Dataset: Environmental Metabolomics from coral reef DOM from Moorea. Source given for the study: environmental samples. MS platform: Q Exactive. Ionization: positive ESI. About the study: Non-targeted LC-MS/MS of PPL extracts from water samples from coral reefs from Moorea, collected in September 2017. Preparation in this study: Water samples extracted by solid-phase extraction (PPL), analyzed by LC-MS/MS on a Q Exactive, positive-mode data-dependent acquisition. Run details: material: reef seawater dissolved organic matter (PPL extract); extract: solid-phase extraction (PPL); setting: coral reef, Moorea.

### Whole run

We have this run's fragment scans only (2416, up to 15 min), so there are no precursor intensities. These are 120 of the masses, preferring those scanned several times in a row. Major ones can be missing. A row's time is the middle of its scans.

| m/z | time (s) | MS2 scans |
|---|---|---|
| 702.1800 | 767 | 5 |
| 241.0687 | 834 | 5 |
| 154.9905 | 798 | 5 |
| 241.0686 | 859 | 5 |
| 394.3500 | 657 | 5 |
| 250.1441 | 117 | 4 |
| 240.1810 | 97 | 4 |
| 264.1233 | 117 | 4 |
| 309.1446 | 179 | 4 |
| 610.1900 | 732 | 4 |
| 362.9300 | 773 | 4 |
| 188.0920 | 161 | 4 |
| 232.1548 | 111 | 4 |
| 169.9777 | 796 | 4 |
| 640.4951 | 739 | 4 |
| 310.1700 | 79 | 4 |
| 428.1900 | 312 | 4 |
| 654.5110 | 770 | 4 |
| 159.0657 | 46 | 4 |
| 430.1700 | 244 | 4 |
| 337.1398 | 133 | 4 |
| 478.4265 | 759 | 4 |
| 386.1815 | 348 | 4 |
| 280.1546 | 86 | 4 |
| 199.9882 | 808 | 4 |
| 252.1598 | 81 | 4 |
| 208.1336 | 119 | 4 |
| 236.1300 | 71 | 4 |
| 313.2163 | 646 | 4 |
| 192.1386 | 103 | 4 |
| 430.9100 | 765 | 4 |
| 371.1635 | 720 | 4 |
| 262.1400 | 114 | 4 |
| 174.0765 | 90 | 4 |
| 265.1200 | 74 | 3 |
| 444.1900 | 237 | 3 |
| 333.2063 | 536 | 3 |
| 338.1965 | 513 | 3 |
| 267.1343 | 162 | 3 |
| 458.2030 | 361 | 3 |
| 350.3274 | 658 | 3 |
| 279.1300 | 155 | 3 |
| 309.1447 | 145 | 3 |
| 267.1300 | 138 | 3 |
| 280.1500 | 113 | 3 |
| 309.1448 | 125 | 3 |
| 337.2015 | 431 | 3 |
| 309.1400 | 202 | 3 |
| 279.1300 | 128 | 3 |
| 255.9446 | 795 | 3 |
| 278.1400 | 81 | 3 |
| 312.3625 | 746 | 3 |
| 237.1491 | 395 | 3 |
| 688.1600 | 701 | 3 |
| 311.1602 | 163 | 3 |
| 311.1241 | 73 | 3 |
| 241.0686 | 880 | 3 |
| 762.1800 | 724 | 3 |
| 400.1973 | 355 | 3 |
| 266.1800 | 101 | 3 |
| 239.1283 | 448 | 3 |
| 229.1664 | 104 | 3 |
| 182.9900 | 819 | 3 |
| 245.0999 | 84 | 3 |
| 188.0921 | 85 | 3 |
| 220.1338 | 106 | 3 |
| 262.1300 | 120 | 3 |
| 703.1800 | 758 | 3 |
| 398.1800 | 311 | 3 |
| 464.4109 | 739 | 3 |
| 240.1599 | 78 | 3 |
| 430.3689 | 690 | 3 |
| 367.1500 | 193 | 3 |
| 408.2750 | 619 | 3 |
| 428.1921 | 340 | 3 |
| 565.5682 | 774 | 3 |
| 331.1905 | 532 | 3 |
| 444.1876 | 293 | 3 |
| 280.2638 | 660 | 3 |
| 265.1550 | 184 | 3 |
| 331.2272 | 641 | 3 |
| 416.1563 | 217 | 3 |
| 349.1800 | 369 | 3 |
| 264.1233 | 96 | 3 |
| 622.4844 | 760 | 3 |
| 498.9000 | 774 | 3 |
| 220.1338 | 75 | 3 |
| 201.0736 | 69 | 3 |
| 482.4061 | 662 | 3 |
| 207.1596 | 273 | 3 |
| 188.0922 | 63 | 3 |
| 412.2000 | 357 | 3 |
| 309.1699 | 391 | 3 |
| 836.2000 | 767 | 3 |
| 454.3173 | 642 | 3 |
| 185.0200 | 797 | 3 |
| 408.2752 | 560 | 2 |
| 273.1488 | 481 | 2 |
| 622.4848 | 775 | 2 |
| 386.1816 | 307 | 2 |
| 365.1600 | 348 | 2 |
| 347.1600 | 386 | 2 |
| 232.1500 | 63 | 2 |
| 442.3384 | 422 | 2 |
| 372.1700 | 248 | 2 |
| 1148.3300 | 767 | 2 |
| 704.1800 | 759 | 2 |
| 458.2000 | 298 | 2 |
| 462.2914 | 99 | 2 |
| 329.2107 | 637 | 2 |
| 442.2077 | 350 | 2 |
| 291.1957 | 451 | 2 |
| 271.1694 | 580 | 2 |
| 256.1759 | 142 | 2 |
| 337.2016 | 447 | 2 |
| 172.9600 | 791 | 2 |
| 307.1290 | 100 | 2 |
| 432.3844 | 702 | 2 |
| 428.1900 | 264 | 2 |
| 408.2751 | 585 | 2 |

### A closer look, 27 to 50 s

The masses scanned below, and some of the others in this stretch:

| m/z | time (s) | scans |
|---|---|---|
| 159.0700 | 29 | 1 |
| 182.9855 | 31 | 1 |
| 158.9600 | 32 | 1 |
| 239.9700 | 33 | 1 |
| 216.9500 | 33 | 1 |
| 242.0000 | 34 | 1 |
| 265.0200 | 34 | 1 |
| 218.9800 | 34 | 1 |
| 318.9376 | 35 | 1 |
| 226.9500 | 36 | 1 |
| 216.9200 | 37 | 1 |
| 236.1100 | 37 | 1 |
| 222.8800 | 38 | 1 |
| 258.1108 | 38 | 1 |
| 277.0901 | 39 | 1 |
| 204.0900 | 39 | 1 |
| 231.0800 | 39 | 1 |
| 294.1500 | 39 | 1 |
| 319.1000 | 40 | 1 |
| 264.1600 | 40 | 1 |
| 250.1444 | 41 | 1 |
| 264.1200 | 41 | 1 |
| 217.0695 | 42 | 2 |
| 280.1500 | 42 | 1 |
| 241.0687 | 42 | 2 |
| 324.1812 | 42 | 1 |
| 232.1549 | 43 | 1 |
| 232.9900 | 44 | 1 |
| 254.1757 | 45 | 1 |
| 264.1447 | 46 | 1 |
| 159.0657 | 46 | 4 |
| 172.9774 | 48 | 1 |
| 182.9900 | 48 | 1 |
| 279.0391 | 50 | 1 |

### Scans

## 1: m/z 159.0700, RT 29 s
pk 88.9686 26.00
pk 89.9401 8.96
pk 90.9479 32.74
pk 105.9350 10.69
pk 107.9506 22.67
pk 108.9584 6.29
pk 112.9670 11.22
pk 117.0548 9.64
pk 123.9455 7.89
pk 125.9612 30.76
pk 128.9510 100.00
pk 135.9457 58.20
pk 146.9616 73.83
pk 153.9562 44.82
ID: Likely inorganic or metal-containing ion.

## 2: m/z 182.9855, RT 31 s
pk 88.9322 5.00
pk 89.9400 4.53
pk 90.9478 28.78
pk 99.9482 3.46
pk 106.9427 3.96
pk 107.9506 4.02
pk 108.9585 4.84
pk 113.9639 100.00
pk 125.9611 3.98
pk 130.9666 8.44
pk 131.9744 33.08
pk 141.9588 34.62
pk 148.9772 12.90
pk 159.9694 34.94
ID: Probably not a sample metabolite as such: iron adduct ion, FeC5H7N2O2+.

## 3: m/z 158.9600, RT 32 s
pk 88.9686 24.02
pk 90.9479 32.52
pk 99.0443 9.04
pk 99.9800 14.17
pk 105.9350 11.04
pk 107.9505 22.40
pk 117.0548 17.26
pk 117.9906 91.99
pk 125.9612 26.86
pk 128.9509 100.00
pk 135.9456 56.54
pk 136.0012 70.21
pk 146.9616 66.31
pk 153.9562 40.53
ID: Likely inorganic or metal-containing ion. A better scan would help confirm this.

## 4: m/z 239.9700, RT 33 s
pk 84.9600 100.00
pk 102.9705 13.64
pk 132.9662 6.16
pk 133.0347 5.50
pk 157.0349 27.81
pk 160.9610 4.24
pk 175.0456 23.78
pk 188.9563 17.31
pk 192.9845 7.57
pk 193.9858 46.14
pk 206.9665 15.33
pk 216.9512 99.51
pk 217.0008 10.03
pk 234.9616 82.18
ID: Likely inorganic or metal-containing ion.

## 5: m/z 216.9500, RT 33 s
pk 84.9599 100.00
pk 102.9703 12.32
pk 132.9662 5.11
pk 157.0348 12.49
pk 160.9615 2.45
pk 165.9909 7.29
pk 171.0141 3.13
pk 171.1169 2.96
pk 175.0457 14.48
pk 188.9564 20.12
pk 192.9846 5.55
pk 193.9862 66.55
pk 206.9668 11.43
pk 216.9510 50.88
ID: Likely inorganic or metal-containing ion. A better scan would help confirm this.

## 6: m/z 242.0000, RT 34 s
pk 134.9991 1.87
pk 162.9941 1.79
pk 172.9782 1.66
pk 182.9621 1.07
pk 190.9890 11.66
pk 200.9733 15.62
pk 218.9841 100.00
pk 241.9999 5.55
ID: Likely inorganic or metal-containing ion.

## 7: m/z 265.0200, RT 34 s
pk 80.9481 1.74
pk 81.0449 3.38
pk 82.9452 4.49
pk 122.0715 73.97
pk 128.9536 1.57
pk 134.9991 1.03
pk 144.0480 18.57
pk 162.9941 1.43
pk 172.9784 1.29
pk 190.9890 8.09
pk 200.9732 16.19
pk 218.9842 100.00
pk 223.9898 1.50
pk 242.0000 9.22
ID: Likely inorganic or metal-containing ion. A better scan would help confirm this.

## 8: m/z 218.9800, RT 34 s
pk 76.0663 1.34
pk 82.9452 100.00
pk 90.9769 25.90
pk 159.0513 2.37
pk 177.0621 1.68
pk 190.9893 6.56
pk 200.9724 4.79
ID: Likely inorganic or metal-containing ion.

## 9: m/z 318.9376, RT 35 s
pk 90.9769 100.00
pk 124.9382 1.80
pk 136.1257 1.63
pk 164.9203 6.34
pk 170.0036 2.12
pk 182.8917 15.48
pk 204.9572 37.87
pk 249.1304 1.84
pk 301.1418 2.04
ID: Likely inorganic or metal-containing ion.

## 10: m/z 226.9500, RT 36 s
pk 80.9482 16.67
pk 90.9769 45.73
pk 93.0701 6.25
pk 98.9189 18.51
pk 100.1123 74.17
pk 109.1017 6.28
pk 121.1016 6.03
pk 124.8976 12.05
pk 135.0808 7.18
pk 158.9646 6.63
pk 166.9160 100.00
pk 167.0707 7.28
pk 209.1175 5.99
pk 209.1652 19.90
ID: Likely salt cluster ion. A better scan would help confirm this.

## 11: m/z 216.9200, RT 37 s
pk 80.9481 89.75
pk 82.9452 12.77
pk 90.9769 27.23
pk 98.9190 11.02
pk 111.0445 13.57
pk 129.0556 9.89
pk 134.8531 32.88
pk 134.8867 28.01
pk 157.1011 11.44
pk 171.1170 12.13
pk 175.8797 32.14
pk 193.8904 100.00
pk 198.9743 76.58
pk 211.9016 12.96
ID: Likely inorganic or metal-containing ion. A better scan would help confirm this.

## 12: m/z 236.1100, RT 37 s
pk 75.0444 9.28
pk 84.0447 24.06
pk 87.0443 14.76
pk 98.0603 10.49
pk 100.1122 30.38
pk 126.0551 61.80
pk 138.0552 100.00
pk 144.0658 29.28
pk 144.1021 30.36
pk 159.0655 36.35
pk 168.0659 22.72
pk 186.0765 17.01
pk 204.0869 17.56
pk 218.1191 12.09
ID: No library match. Formula: undetermined. By mass alone: 98.0603 C5H8NO+, 84.0447 C4H6NO+. Commonly read as 84.0447 (glutamate or glutamine fragment), though other structures fit.

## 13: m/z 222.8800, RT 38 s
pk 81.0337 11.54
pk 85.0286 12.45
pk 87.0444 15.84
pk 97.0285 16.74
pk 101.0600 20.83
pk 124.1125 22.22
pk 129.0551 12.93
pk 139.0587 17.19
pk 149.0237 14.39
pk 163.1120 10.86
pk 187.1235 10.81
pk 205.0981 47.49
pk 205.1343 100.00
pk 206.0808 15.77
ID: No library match. Formula: undetermined.

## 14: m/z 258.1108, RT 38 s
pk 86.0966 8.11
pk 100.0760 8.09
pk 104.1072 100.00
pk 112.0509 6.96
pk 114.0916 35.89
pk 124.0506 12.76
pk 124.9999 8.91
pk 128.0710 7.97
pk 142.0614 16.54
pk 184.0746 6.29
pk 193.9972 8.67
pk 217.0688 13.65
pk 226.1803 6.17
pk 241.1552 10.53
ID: The ion is C8H21NO6P+. Likely class: Glycerophospholipids. A better scan would help confirm this.
Annotated peaks:
- 86.0966 C5H12N+
- 100.0760 C5H10NO+
- 104.1072 C5H14NO+
- 114.0916 C6H12NO+
- 124.9999 C2H6O4P+
- 128.0710 C6H10NO2+
- 184.0746 C5H15NO4P+

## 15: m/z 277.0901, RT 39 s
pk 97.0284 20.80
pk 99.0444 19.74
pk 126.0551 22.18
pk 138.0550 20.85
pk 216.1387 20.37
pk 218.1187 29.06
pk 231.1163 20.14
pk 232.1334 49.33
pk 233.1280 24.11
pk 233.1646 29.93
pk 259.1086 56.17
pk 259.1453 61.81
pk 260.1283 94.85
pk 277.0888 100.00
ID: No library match. Formula: undetermined. By mass alone: 138.0550 C7H8NO2+, 126.0551 C6H8NO2+, 99.0444 C5H7O2+, 97.0284 C5H5O2+.

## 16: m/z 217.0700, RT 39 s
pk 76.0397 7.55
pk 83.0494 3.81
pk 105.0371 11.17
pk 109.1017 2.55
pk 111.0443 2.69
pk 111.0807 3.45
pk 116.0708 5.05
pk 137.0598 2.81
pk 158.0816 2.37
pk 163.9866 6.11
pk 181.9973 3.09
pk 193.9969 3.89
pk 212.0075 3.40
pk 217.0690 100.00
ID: Likely inorganic or metal-containing ion. A better scan would help confirm this.

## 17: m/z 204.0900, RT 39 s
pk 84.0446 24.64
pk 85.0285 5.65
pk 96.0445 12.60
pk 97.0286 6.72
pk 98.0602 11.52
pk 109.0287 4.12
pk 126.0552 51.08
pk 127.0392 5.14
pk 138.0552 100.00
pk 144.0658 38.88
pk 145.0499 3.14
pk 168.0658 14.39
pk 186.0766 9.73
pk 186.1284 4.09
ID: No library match. Formula: undetermined. By mass alone: 138.0552 C7H8NO2+, 98.0602 C5H8NO+, 96.0445 C5H6NO+, 84.0446 C4H6NO+. Commonly read as 84.0446 (glutamate or glutamine fragment), though other structures fit.

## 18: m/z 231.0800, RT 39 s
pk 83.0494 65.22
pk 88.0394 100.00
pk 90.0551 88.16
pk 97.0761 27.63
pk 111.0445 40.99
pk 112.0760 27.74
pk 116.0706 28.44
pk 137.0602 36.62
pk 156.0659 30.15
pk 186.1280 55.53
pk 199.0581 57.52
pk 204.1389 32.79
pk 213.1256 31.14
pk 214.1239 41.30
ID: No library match. Candidate ion formulas, none certain: C9H15N2O3S+, score 0.42. By mass alone: 156.0659 C7H10NO3+, 116.0706 C5H10NO2+, 112.0760 C6H10NO+, 111.0445 C6H7O2+, 97.0761 C5H9N2+, 90.0551 C3H8NO2+, 88.0394 C3H6NO2+, 83.0494 C5H7O+.

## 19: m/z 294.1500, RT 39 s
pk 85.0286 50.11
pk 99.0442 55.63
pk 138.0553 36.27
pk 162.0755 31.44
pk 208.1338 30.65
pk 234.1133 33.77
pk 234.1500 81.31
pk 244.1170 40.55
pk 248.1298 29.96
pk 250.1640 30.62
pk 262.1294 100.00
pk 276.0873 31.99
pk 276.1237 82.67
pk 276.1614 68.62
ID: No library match. Formula: undetermined. By mass alone: 138.0553 C7H8NO2+, 99.0442 C5H7O2+, 85.0286 C4H5O2+.

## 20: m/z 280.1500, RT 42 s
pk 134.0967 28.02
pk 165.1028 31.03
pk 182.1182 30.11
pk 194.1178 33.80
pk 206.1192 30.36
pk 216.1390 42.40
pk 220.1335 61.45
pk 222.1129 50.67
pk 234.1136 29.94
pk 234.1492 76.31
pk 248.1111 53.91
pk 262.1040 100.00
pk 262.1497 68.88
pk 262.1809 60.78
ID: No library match. Formula: undetermined. By mass alone: 165.1028 C9H13N2O+, 134.0967 C9H12N+.

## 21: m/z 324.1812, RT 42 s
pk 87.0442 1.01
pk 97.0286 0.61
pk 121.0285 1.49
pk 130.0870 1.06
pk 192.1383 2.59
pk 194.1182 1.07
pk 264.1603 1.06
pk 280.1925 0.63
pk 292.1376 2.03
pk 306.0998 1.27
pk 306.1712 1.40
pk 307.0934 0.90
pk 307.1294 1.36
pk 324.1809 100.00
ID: Ion formula probably C17H26NO5+. A better scan would help confirm this.
Annotated peaks:
- 87.0442 C4H7O2+
- 97.0286 C5H5O2+
- 121.0285 C7H5O2+
- 130.0870 C6H12NO2+
- 192.1383 C12H18NO+
- 194.1182 C11H16NO2+
- 264.1603 C15H22NO3+
- 280.1925 C16H26NO3+
- 306.1712 C17H24NO4+
- 324.1809 precursor

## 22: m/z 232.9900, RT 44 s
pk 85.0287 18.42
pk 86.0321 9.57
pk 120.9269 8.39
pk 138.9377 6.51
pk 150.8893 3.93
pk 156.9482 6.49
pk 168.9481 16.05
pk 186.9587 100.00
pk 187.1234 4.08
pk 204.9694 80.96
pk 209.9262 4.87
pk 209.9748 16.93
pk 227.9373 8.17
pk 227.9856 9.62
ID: Likely inorganic or metal-containing ion.

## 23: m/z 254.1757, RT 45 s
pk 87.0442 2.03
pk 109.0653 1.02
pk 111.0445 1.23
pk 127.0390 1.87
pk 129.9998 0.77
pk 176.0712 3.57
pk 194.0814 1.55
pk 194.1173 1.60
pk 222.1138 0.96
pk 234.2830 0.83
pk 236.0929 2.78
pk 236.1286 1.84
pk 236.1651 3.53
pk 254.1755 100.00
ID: Ion formula probably C14H24NO3+. A better scan would help confirm this.

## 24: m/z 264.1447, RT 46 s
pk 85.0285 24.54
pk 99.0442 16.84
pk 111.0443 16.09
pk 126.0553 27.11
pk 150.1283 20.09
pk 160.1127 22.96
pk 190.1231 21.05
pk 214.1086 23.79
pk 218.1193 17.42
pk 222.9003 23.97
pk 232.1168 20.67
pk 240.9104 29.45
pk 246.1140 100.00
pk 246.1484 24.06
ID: The ion is C11H22NO6+. A better scan would help confirm this.

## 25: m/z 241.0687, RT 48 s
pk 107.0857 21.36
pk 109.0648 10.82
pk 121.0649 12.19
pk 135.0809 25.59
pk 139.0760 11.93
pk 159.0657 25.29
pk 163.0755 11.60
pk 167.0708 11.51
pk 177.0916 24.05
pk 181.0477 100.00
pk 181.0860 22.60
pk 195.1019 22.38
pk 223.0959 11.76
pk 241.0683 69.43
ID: Tentatively triacetin, CC(=O)OCC(COC(C)=O)OC(C)=O or a related isomer (C9H14O6, [M+Na]+).
Annotated peaks:
- 109.0648 C7H9O+
- 121.0649 C8H9O+
- 139.0760 C8H11O2+
- 159.0657 C7H11O4+
- 167.0708 C9H11O3+
- 181.0477 C7H10NaO4+
- 241.0683 precursor
Structure candidates for C9H14O6 [M+Na]+, most likely first:
- triacetin, CC(=O)OCC(COC(C)=O)OC(C)=O (0.16)
- something else (0.84)

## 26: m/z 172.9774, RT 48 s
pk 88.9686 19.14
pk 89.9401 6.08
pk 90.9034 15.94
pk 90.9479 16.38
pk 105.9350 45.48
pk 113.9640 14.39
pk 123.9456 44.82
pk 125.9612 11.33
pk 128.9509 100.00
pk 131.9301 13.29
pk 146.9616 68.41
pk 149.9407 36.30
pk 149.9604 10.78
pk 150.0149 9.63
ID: Likely inorganic or metal-containing ion.

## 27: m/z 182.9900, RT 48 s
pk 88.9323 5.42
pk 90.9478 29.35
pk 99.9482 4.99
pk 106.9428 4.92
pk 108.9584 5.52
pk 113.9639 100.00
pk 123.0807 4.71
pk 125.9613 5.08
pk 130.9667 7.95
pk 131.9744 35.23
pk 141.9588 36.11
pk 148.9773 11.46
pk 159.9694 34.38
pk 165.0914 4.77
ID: Likely inorganic or metal-containing ion.

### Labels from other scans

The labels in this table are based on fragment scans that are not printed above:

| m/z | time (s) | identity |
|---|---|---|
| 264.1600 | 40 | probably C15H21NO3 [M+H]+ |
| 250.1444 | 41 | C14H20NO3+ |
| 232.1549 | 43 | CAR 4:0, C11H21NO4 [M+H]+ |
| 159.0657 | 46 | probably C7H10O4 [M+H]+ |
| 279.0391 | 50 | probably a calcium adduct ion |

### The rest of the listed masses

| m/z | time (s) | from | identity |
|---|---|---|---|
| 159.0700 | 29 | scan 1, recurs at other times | probably an inorganic or metal-containing ion (perhaps background, or a peak's tail) |
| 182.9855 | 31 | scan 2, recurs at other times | probably an iron adduct ion (perhaps background, or a peak's tail) |
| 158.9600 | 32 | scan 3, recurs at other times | probably an inorganic or metal-containing ion (perhaps background, or a peak's tail) |
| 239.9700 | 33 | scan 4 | probably an inorganic or metal-containing ion |
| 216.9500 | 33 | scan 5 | probably an inorganic or metal-containing ion |
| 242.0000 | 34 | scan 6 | probably an inorganic or metal-containing ion |
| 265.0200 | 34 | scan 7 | probably an inorganic or metal-containing ion |
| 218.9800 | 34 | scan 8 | probably an inorganic or metal-containing ion |
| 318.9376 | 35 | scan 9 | probably an inorganic or metal-containing ion |
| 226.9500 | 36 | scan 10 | probably a salt cluster ion |
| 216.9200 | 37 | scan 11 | probably an inorganic or metal-containing ion |
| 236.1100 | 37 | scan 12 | unknown |
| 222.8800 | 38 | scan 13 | unknown |
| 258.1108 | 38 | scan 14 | probably C8H21NO6P+ |
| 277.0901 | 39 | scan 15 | unknown |
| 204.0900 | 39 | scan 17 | unknown |
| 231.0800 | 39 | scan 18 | unknown |
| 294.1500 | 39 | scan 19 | unknown |
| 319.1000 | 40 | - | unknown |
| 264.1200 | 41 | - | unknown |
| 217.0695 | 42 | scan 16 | probably an inorganic or metal-containing ion |
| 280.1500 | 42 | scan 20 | unknown |
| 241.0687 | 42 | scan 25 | tentatively triacetin or an isomer, C9H14O6 [M+Na]+ |
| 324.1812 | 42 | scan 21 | tentatively C17H26NO5+ |
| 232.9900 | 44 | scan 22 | probably an inorganic or metal-containing ion |
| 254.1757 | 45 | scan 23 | tentatively C14H24NO3+ |
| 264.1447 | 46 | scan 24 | probably C11H22NO6+ |
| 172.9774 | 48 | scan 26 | probably an inorganic or metal-containing ion |
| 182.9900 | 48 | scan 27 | probably an inorganic or metal-containing ion |